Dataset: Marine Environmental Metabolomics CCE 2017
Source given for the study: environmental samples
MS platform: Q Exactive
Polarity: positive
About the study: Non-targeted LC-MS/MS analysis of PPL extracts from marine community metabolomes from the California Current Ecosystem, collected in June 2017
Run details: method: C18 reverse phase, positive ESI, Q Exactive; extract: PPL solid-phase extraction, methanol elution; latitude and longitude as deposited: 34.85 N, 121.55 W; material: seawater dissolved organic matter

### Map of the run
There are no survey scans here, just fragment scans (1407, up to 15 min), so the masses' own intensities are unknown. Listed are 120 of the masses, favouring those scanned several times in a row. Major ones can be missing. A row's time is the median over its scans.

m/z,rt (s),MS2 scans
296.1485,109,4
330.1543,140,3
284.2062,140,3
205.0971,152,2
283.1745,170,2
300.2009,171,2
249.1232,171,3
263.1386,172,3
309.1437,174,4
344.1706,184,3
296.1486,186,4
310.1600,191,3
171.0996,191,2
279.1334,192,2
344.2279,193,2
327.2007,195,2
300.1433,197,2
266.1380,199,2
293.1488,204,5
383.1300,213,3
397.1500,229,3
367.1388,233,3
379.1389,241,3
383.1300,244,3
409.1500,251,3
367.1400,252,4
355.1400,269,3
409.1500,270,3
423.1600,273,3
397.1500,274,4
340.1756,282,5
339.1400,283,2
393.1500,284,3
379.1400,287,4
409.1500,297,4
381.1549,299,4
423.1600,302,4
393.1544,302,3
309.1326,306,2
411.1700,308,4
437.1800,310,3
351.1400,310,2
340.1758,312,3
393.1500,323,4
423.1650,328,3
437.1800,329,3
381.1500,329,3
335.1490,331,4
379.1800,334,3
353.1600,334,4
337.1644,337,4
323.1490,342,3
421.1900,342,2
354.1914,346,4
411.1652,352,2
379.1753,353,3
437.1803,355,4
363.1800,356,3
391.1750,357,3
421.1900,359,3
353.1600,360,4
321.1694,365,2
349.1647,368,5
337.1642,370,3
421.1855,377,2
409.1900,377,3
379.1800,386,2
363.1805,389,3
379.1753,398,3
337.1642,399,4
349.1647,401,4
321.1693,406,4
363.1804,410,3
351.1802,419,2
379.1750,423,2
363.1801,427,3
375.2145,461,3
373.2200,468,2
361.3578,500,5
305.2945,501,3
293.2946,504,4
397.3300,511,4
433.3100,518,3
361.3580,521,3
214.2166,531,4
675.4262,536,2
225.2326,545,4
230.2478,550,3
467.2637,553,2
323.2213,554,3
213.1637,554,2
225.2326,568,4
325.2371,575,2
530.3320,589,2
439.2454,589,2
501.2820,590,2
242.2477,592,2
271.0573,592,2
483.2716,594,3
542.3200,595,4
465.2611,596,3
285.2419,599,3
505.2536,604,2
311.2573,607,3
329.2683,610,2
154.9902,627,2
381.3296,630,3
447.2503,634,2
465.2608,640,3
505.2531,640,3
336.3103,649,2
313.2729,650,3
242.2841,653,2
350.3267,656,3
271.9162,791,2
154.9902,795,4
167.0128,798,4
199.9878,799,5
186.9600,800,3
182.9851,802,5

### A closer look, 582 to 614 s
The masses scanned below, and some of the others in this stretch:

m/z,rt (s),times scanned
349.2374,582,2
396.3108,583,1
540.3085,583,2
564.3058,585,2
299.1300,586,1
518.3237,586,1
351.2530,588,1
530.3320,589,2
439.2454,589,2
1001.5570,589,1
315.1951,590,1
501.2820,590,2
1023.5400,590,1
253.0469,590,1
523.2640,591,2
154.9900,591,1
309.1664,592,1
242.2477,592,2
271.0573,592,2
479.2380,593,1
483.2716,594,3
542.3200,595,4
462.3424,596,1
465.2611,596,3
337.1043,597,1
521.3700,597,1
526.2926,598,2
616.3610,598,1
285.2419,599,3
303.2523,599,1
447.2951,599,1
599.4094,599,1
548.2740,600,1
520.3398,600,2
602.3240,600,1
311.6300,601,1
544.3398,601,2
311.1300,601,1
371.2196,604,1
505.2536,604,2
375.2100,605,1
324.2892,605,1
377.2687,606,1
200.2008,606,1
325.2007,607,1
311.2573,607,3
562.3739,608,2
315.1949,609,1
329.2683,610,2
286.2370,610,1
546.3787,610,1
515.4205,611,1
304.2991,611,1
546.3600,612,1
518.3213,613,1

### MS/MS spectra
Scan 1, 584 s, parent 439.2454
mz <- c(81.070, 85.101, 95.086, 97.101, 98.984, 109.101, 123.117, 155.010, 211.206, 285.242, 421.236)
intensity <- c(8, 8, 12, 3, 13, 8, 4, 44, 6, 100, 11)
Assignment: Ion formula C20H40O8P+; adduct and structure open. (p = 0.97).
Annotated peaks:
  81.070 = C6H9+
  85.101 = C6H13+
  95.086 = C7H11+
  98.984 = H4O4P+
  109.101 = C8H13+
  155.010 = C3H8O5P+
  211.206 = C14H27O+
  285.242 = C17H33O3+ (loss of C3H7O5P)
  421.236 = C20H38O7P+ (loss of H2O)

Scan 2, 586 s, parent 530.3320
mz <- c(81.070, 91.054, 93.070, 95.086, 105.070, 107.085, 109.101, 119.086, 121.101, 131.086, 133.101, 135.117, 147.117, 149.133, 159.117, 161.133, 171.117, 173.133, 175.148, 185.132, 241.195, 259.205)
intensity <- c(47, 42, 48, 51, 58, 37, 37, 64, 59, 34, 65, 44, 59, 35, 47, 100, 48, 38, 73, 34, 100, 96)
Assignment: C27H48NO9+; most likely C27H44O9 as [M+NH4]+. No structure assigned. (p = 0.97).
Annotated peaks:
  81.070 = C6H9+
  91.054 = C7H7+
  93.070 = C7H9+
  95.086 = C7H11+
  105.070 = C8H9+
  107.085 = C8H11+
  109.101 = C8H13+
  119.086 = C9H11+
  121.101 = C9H13+
  131.086 = C10H11+
  133.101 = C10H13+
  135.117 = C10H15+
  147.117 = C11H15+
  149.133 = C11H17+
  159.117 = C12H15+
  161.133 = C12H17+
  171.117 = C13H15+
  173.133 = C13H17+
  175.148 = C13H19+
  185.132 = C14H17+
  241.195 = C18H25+
  259.205 = C18H27O+

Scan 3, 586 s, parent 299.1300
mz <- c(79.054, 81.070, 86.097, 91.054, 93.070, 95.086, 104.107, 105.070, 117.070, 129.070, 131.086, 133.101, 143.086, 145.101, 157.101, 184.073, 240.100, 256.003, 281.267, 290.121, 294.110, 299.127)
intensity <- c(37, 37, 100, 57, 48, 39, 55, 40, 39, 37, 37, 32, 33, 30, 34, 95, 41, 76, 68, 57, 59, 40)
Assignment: Fragments with one fitting formula: 157.101 C12H13+, 143.086 C11H11+, 133.101 C10H13+, 131.086 C10H11+, 129.070 C10H9+, 117.070 C9H9+, 105.070 C8H9+, 95.086 C7H11+, 93.070 C7H9+, 91.054 C7H7+, 86.097 C5H12N+, 81.070 C6H9+, 79.054 C6H7+.

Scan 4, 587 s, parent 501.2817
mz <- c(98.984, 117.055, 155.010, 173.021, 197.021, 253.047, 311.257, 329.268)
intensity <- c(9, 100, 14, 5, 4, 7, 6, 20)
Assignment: A weak lead: LPG 16:0;O, C22H45O10P, [M+H]+. (p = 0.63).
Annotated peaks:
  98.984 = H4O4P+
  117.055 = C5H9O3+
  155.010 = C3H8O5P+
  173.021 = C3H10O6P+
  197.021 = C5H10O6P+
  253.047 = C8H14O7P+
  311.257 = C19H35O3+
  329.268 = C19H37O4+ (loss of C3H9O6P)

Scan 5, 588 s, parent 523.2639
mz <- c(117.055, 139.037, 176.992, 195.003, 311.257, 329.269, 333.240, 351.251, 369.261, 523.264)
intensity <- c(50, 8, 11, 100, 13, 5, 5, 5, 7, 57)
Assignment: Elutes with scan 4, and together they fit one molecule, C22H45O10P, as [M+H]+ there and [M+Na]+ here. That would make the ion C22H45NaO10P+.
Annotated peaks:
  117.055 = C5H9O3+
  139.037 = C5H8NaO3+
  176.992 = C3H7NaO5P+
  195.003 = C3H9NaO6P+
  311.257 = C19H35O3+
  329.269 = C19H37O4+ (loss of C3H8NaO6P)
  351.251 = C19H36NaO4+ (loss of C3H9O6P)
  369.261 = C19H38NaO5+ (loss of C3H7O5P)
  523.264 = precursor

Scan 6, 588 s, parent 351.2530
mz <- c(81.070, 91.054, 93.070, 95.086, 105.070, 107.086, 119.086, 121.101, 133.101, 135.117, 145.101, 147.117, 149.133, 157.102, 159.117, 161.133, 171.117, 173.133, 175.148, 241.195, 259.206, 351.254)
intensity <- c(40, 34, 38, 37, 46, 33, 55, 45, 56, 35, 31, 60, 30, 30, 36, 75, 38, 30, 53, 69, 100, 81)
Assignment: Ion formula C21H35O4+; adduct and structure open. (p = 1.00).
Annotated peaks:
  81.070 = C6H9+
  91.054 = C7H7+
  93.070 = C7H9+
  95.086 = C7H11+
  105.070 = C8H9+
  107.086 = C8H11+
  119.086 = C9H11+
  121.101 = C9H13+
  133.101 = C10H13+
  135.117 = C10H15+
  147.117 = C11H15+
  149.133 = C11H17+
  157.102 = C12H13+
  159.117 = C12H15+ (loss of C9H20O4)
  161.133 = C12H17+ (loss of C9H18O4)
  171.117 = C13H15+
  173.133 = C13H17+ (loss of C8H18O4)
  175.148 = C13H19+ (loss of C8H16O4)
  241.195 = C18H25+
  259.206 = C18H27O+ (loss of C3H8O3)
  351.254 = precursor

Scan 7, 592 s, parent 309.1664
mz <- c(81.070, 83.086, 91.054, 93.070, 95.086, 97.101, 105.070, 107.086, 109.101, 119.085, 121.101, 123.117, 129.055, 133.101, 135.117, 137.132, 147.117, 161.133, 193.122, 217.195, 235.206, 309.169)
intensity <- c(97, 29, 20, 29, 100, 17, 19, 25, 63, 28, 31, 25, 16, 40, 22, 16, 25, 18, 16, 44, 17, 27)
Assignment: Tentative composition C15H26NaO5+. This ion alone may not settle the call. (p = 0.56).
Annotated peaks:
  81.070 = C6H9+
  83.086 = C6H11+
  91.054 = C7H7+
  93.070 = C7H9+
  95.086 = C7H11+
  97.101 = C7H13+
  105.070 = C8H9+
  107.086 = C8H11+
  109.101 = C8H13+
  119.085 = C9H11+
  121.101 = C9H13+ (loss of C6H13NaO5)
  123.117 = C9H15+ (loss of C6H11NaO5)
  129.055 = C6H9O3+ (loss of C9H17NaO2)
  133.101 = C10H13+
  135.117 = C10H15+ (loss of C5H11NaO5)
  137.132 = C10H17+ (loss of C5H9NaO5)
  147.117 = C11H15+
  161.133 = C12H17+
  193.122 = C12H17O2+
  309.169 = precursor

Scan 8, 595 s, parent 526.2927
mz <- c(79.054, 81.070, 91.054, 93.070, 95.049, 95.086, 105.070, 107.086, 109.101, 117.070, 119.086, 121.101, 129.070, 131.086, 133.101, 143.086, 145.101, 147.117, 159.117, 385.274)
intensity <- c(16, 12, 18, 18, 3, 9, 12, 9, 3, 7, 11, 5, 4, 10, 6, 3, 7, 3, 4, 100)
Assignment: [M+H]+ of LPE 22:6, C27H44NO7P (rule-based lipid annotation). Double-bond position and branching are not determined.
Annotated peaks:
  79.054 = C6H7+
  81.070 = C6H9+
  91.054 = C7H7+
  93.070 = C7H9+
  95.086 = C7H11+
  105.070 = C8H9+
  107.086 = C8H11+
  117.070 = C9H9+
  119.086 = C9H11+
  121.101 = C9H13+
  131.086 = C10H11+
  133.101 = C10H13+
  385.274 = C25H37O3+ (loss of C2H8NO4P)

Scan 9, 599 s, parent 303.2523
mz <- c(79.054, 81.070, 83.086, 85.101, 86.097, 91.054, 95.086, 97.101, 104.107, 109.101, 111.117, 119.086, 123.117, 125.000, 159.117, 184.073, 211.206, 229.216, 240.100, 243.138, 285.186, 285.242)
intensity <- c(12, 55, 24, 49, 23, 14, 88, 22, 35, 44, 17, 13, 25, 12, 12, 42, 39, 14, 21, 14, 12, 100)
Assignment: Mass differences fit H2O to 285.242. Fragments with one fitting formula: 111.117 C8H15+, 97.101 C7H13+, 95.086 C7H11+, 91.054 C7H7+, 86.097 C5H12N+, 85.101 C6H13+, 83.086 C6H11+, 81.070 C6H9+, 79.054 C6H7+.

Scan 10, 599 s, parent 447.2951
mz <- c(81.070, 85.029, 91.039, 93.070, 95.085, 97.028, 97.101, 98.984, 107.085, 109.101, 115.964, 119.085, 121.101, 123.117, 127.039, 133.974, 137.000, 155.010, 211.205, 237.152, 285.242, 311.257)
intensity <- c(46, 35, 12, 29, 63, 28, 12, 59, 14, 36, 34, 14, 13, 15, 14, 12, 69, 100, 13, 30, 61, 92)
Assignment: Mass differences fit C6H10O5 to 285.242. Fragments with one fitting formula: 127.039 C6H7O3+, 123.117 C9H15+, 121.101 C9H13+, 119.085 C9H11+, 109.101 C8H13+, 107.085 C8H11+, 97.101 C7H13+, 97.028 C5H5O2+, 95.085 C7H11+, 93.070 C7H9+, 91.039 C3H7O3+, 85.029 C4H5O2+, 81.070 C6H9+.

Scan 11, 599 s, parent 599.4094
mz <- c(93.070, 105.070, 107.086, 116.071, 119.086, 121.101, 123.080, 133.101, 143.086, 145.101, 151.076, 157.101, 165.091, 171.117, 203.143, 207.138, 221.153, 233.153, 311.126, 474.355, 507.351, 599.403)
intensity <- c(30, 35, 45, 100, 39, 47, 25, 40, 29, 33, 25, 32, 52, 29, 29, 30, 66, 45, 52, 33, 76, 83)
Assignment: Fragments with one fitting formula: 171.117 C13H15+, 157.101 C12H13+, 151.076 C9H11O2+, 143.086 C11H11+, 133.101 C10H13+, 123.080 C8H11O+, 121.101 C9H13+, 119.086 C9H11+, 116.071 C5H10NO2+, 107.086 C8H11+, 105.070 C8H9+, 93.070 C7H9+.

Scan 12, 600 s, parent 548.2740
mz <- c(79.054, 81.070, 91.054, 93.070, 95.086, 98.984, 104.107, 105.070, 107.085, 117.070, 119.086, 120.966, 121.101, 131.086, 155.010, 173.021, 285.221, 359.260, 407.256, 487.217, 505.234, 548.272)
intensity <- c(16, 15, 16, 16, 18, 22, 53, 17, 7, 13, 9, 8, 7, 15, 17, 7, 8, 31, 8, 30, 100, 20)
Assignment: Comes out with scan 8, and the two masses fit one molecule, C27H44NO7P, as [M+H]+ there and [M+Na]+ here. A weak lead: LPE 22:6, C27H44NO7P, [M+Na]+. This ion alone may not settle the call. (p = 0.54).
Annotated peaks:
  79.054 = C6H7+
  81.070 = C6H9+
  91.054 = C7H7+
  93.070 = C7H9+
  95.086 = C7H11+
  104.107 = C5H14NO+
  105.070 = C8H9+
  107.085 = C8H11+
  117.070 = C9H9+
  119.086 = C9H11+
  121.101 = C9H13+
  131.086 = C10H11+
  285.221 = C20H29O+
  359.260 = C26H33N+•
  505.234 = C25H39NaO7P+ (loss of C2H5N)
  548.272 = precursor

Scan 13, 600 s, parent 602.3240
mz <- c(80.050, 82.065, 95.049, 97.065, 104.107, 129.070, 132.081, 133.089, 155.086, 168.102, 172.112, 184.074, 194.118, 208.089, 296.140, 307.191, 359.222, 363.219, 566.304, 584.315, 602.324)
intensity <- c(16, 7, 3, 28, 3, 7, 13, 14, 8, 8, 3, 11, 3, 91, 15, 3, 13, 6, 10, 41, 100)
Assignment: Formula candidates: C33H49NO7P+ 0.69; C40H44NO4+ 0.26. Top candidate: [M+H]+ of C33H48NO7P. If C33H49NO7P+: fragments: 584.315 C33H47NO6P+, 566.304 C33H45NO5P+, 359.222 C22H31O4+, 296.140 C15H23NO3P+, 184.074 C5H15NO4P+, 168.102 C9H14NO2+, 155.086 C12H11+, 132.081 C9H10N+, 129.070 C10H9+, 97.065 C6H9O+, 82.065 C5H8N+, 80.050 C5H6N+. Mass differences fit H2O to 584.315, 2 H2O to 566.304.

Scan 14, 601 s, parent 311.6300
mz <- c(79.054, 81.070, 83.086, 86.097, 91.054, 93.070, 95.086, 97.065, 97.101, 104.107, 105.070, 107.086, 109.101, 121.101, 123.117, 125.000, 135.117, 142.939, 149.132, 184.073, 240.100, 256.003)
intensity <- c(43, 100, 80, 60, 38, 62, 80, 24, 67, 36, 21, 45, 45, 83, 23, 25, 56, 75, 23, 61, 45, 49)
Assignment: Fragments with one fitting formula: 109.101 C8H13+, 107.086 C8H11+, 105.070 C8H9+, 104.107 C5H14NO+, 97.101 C7H13+, 97.065 C6H9O+, 95.086 C7H11+, 93.070 C7H9+, 91.054 C7H7+, 86.097 C5H12N+, 83.086 C6H11+, 81.070 C6H9+, 79.054 C6H7+.

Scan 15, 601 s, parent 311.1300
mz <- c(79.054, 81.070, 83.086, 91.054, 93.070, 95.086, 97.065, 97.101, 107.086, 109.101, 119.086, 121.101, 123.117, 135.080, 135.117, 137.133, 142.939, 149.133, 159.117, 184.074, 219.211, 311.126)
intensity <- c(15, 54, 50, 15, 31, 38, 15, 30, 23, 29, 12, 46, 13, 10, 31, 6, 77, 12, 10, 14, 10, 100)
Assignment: Fragments with one fitting formula: 159.117 C12H15+, 149.133 C11H17+, 137.133 C10H17+, 135.117 C10H15+, 135.080 C9H11O+, 123.117 C9H15+, 121.101 C9H13+, 119.086 C9H11+, 109.101 C8H13+, 107.086 C8H11+, 97.101 C7H13+, 97.065 C6H9O+, 95.086 C7H11+, 93.070 C7H9+, 91.054 C7H7+, 83.086 C6H11+, 81.070 C6H9+, 79.054 C6H7+.

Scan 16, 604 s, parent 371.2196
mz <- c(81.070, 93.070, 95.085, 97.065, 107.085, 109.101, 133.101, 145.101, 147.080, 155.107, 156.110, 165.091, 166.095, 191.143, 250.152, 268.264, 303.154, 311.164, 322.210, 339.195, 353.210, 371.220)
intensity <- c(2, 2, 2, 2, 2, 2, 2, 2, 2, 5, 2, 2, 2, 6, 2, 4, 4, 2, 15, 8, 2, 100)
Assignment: C21H32NaO4+; most likely C21H32O4 as [M+Na]+. No structure assigned. (p = 0.94).
Annotated peaks:
  81.070 = C6H9+
  93.070 = C7H9+
  95.085 = C7H11+
  97.065 = C6H9O+
  107.085 = C8H11+
  109.101 = C8H13+
  133.101 = C10H13+
  147.080 = C10H11O+
  155.107 = C9H15O2+
  165.091 = C10H13O2+
  191.143 = C13H19O+ (loss of C8H13NaO3)
  339.195 = C20H28NaO3+ (loss of CH4O)
  371.220 = precursor

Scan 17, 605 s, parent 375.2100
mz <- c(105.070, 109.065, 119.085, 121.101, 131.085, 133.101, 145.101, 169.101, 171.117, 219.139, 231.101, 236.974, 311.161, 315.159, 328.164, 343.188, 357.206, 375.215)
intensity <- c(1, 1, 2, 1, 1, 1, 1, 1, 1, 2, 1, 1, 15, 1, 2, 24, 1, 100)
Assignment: Fragments with one fitting formula: 131.085 C10H11+, 119.085 C9H11+.

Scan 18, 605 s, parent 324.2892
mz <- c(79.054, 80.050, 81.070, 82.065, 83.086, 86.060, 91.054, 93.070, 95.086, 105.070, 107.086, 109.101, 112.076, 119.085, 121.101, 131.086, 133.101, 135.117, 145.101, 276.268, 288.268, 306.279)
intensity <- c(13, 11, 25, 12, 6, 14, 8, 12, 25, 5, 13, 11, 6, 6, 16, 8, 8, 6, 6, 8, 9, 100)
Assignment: A weak lead: SPB 20:3;O2, C20H37NO2, [M+H]+. (p = 0.56).
Annotated peaks:
  79.054 = C6H7+
  80.050 = C5H6N+
  81.070 = C6H9+
  82.065 = C5H8N+
  83.086 = C6H11+
  86.060 = C4H8NO+
  91.054 = C7H7+
  93.070 = C7H9+
  95.086 = C7H11+
  105.070 = C8H9+
  107.086 = C8H11+
  109.101 = C8H13+
  112.076 = C6H10NO+
  119.085 = C9H11+
  121.101 = C9H13+
  131.086 = C10H11+
  133.101 = C10H13+
  135.117 = C10H15+ (loss of C10H23NO2)
  276.268 = C19H34N+ (loss of CH4O2)
  288.268 = C20H34N+ (loss of 2 H2O)
  306.279 = C20H36NO+ (loss of H2O)

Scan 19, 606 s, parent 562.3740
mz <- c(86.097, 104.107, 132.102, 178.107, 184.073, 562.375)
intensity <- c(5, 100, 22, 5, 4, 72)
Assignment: Tentatively LDGCC 22:6, CCC=CCC=CCC=CCC=CCC=CCC=CCCC(=O)OCC(O)COC(OCC[N+](C)(C)C)C(=O)[O-] or a related isomer (C32H51NO7, [M+H]+). (p = 0.66).
Annotated peaks:
  86.097 = C5H12N+
  104.107 = C5H14NO+
  132.102 = C6H14NO2+
  178.107 = C7H16NO4+
  562.375 = precursor

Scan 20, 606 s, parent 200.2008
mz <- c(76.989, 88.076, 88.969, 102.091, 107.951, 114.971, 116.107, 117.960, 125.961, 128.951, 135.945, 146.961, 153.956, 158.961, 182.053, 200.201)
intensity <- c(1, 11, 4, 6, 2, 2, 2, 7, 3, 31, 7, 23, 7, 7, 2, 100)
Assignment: Tentative composition C12H26NO+.

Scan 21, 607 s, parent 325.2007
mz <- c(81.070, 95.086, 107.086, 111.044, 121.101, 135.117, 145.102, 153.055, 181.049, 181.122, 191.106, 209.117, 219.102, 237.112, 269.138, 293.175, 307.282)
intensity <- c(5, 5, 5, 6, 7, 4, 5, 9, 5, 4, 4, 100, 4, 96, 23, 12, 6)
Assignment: C18H29O5+; most likely C18H28O5 as [M+H]+. No structure assigned. (p = 0.82).
Annotated peaks:
  81.070 = C6H9+
  95.086 = C7H11+
  107.086 = C8H11+
  111.044 = C6H7O2+
  121.101 = C9H13+
  153.055 = C8H9O3+ (loss of C10H20O2)
  181.049 = C9H9O4+ (loss of C9H20O)
  191.106 = C12H15O2+ (loss of C6H14O3)
  209.117 = C12H17O3+ (loss of C6H12O2)
  237.112 = C13H17O4+ (loss of C5H12O)
  269.138 = C14H21O5+ (loss of C4H8)
  293.175 = C17H25O4+ (loss of CH4O)

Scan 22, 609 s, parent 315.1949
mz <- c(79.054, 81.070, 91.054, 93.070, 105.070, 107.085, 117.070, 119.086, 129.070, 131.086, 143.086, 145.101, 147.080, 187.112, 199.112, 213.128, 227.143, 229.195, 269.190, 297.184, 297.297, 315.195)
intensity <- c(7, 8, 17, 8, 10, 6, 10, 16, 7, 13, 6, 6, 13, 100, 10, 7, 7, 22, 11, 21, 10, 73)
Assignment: Tentatively CC(C)c1ccc2c(c1)C(=O)CC1C(C)(C(=O)O)CCCC21C (C20H26O3, [M+H]+). (p = 0.50).
Ranked candidates for C20H26O3 [M+H]+:
  50% CC(C)c1ccc2c(c1)C(=O)CC1C(C)(C(=O)O)CCCC21C
  15% CC(C)c1ccc2c(c1)C(=O)CC1C(C)(OC=O)CCCC21C
  10% 12-Oxograndiflorenic acid, C=C1CC23CCC4C(C)(C(=O)O)CCCC4(C)C2=CC(=O)C1C3
  25% something else
Annotated peaks:
  79.054 = C6H7+
  81.070 = C6H9+
  91.054 = C7H7+
  93.070 = C7H9+
  105.070 = C8H9+
  107.085 = C8H11+
  117.070 = C9H9+ (loss of C11H18O3)
  119.086 = C9H11+ (loss of C11H16O3)
  129.070 = C10H9+ (loss of C10H18O3)
  131.086 = C10H11+ (loss of C10H16O3)
  143.086 = C11H11+ (loss of C9H16O3)
  147.080 = C10H11O+ (loss of C10H16O2)
  187.112 = C13H15O+ (loss of C7H12O2)
  199.112 = C14H15O+ (loss of C6H12O2)
  213.128 = C15H17O+ (loss of C5H10O2)
  227.143 = C16H19O+ (loss of C4H8O2)
  229.195 = C17H25+ (loss of C3H2O3)
  269.190 = C19H25O+ (loss of CH2O2)
  297.184 = C20H25O2+ (loss of H2O)
  315.195 = precursor

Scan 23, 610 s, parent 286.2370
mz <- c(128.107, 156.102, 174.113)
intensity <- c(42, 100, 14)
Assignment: C16H32NO3+; most likely C16H31NO3 as [M+H]+. No structure assigned. (p = 0.71).
Annotated peaks:
  128.107 = C7H14NO+ (loss of C9H18O2)
  156.102 = C8H14NO2+ (loss of C8H18O)
  174.113 = C8H16NO3+ (loss of C8H16)

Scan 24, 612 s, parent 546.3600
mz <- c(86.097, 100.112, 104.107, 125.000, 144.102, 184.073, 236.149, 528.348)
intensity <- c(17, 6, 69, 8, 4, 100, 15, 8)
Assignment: Formula candidates: C25H57NO7PS+ 0.08. Fragments with one fitting formula: 104.107 C5H14NO+, 100.112 C6H14N+, 86.097 C5H12N+.

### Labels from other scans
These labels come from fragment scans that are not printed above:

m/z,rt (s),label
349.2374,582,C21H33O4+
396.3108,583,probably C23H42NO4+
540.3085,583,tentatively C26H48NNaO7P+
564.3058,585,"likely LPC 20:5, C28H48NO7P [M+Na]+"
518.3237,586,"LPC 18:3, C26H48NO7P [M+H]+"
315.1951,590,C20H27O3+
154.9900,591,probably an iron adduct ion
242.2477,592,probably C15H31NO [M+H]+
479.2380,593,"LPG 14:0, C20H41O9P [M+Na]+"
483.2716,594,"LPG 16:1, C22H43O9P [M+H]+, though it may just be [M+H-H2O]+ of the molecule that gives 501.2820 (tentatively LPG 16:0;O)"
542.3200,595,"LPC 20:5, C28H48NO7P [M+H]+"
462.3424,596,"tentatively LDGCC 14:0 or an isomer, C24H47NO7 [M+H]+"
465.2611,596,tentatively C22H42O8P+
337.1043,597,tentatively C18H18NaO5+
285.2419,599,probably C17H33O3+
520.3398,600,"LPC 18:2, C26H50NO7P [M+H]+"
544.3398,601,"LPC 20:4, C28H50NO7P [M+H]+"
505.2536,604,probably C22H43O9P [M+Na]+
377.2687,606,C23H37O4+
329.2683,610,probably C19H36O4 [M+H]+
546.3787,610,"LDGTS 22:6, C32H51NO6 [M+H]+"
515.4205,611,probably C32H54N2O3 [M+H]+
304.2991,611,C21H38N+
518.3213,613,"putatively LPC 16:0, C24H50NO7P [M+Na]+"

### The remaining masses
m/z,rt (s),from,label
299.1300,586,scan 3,unknown
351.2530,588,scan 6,C21H35O4+
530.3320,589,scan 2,probably C27H44O9 [M+NH4]+
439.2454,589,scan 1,C20H40O8P+
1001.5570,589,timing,probably [2M+H]+ of the molecule that gives 501.2820 (tentatively LPG 16:0;O)
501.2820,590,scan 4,"tentatively LPG 16:0;O, C22H45O10P [M+H]+"
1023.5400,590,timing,probably [2M+Na]+ of the molecule that gives 501.2820 (tentatively LPG 16:0;O)
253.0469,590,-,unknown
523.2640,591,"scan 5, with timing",probably [M+Na]+ of the molecule that gives 501.2820 (tentatively LPG 16:0;O)
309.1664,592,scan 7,tentatively C15H26NaO5+
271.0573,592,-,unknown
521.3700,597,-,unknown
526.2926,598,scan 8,"LPE 22:6, C27H44NO7P [M+H]+"
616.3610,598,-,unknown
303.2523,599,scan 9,unknown
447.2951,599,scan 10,unknown
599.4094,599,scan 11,unknown
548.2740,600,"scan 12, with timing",probably [M+Na]+ of the molecule that gives 526.2926 (LPE 22:6)
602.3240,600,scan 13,unknown
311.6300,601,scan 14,unknown
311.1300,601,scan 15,unknown
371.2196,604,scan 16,probably C21H32O4 [M+Na]+
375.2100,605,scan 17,unknown
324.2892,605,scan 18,"tentatively SPB 20:3;O2, C20H37NO2 [M+H]+"
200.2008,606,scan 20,tentatively C12H26NO+
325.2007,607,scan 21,probably C18H28O5 [M+H]+
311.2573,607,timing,probably [M+H-H2O]+ of the molecule that gives 329.2683 (C19H36O4)
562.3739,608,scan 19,"tentatively LDGCC 22:6 or an isomer, C32H51NO7 [M+H]+"
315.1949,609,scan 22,"tentatively CC(C)c1ccc2c(c1)C(=O)CC1C(C)(C(=O)O)CCCC21C, C20H26O3 [M+H]+"
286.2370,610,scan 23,probably C16H31NO3 [M+H]+
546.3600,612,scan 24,unknown

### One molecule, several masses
- At 590 s, 4 masses probably come from one molecule, tentatively LPG 16:0;O (C22H45O10P): 501.2820 [M+H]+, 523.2640 [M+Na]+, 1001.5570 [2M+H]+ and 1023.5400 [2M+Na]+.
- At 598 s, 2 masses probably come from one molecule, LPE 22:6 (C27H44NO7P): 526.2926 [M+H]+ and 548.2740 [M+Na]+.
- At 610 s, 2 masses probably come from one molecule, C19H36O4: 329.2683 [M+H]+ and 311.2573 [M+H-H2O]+.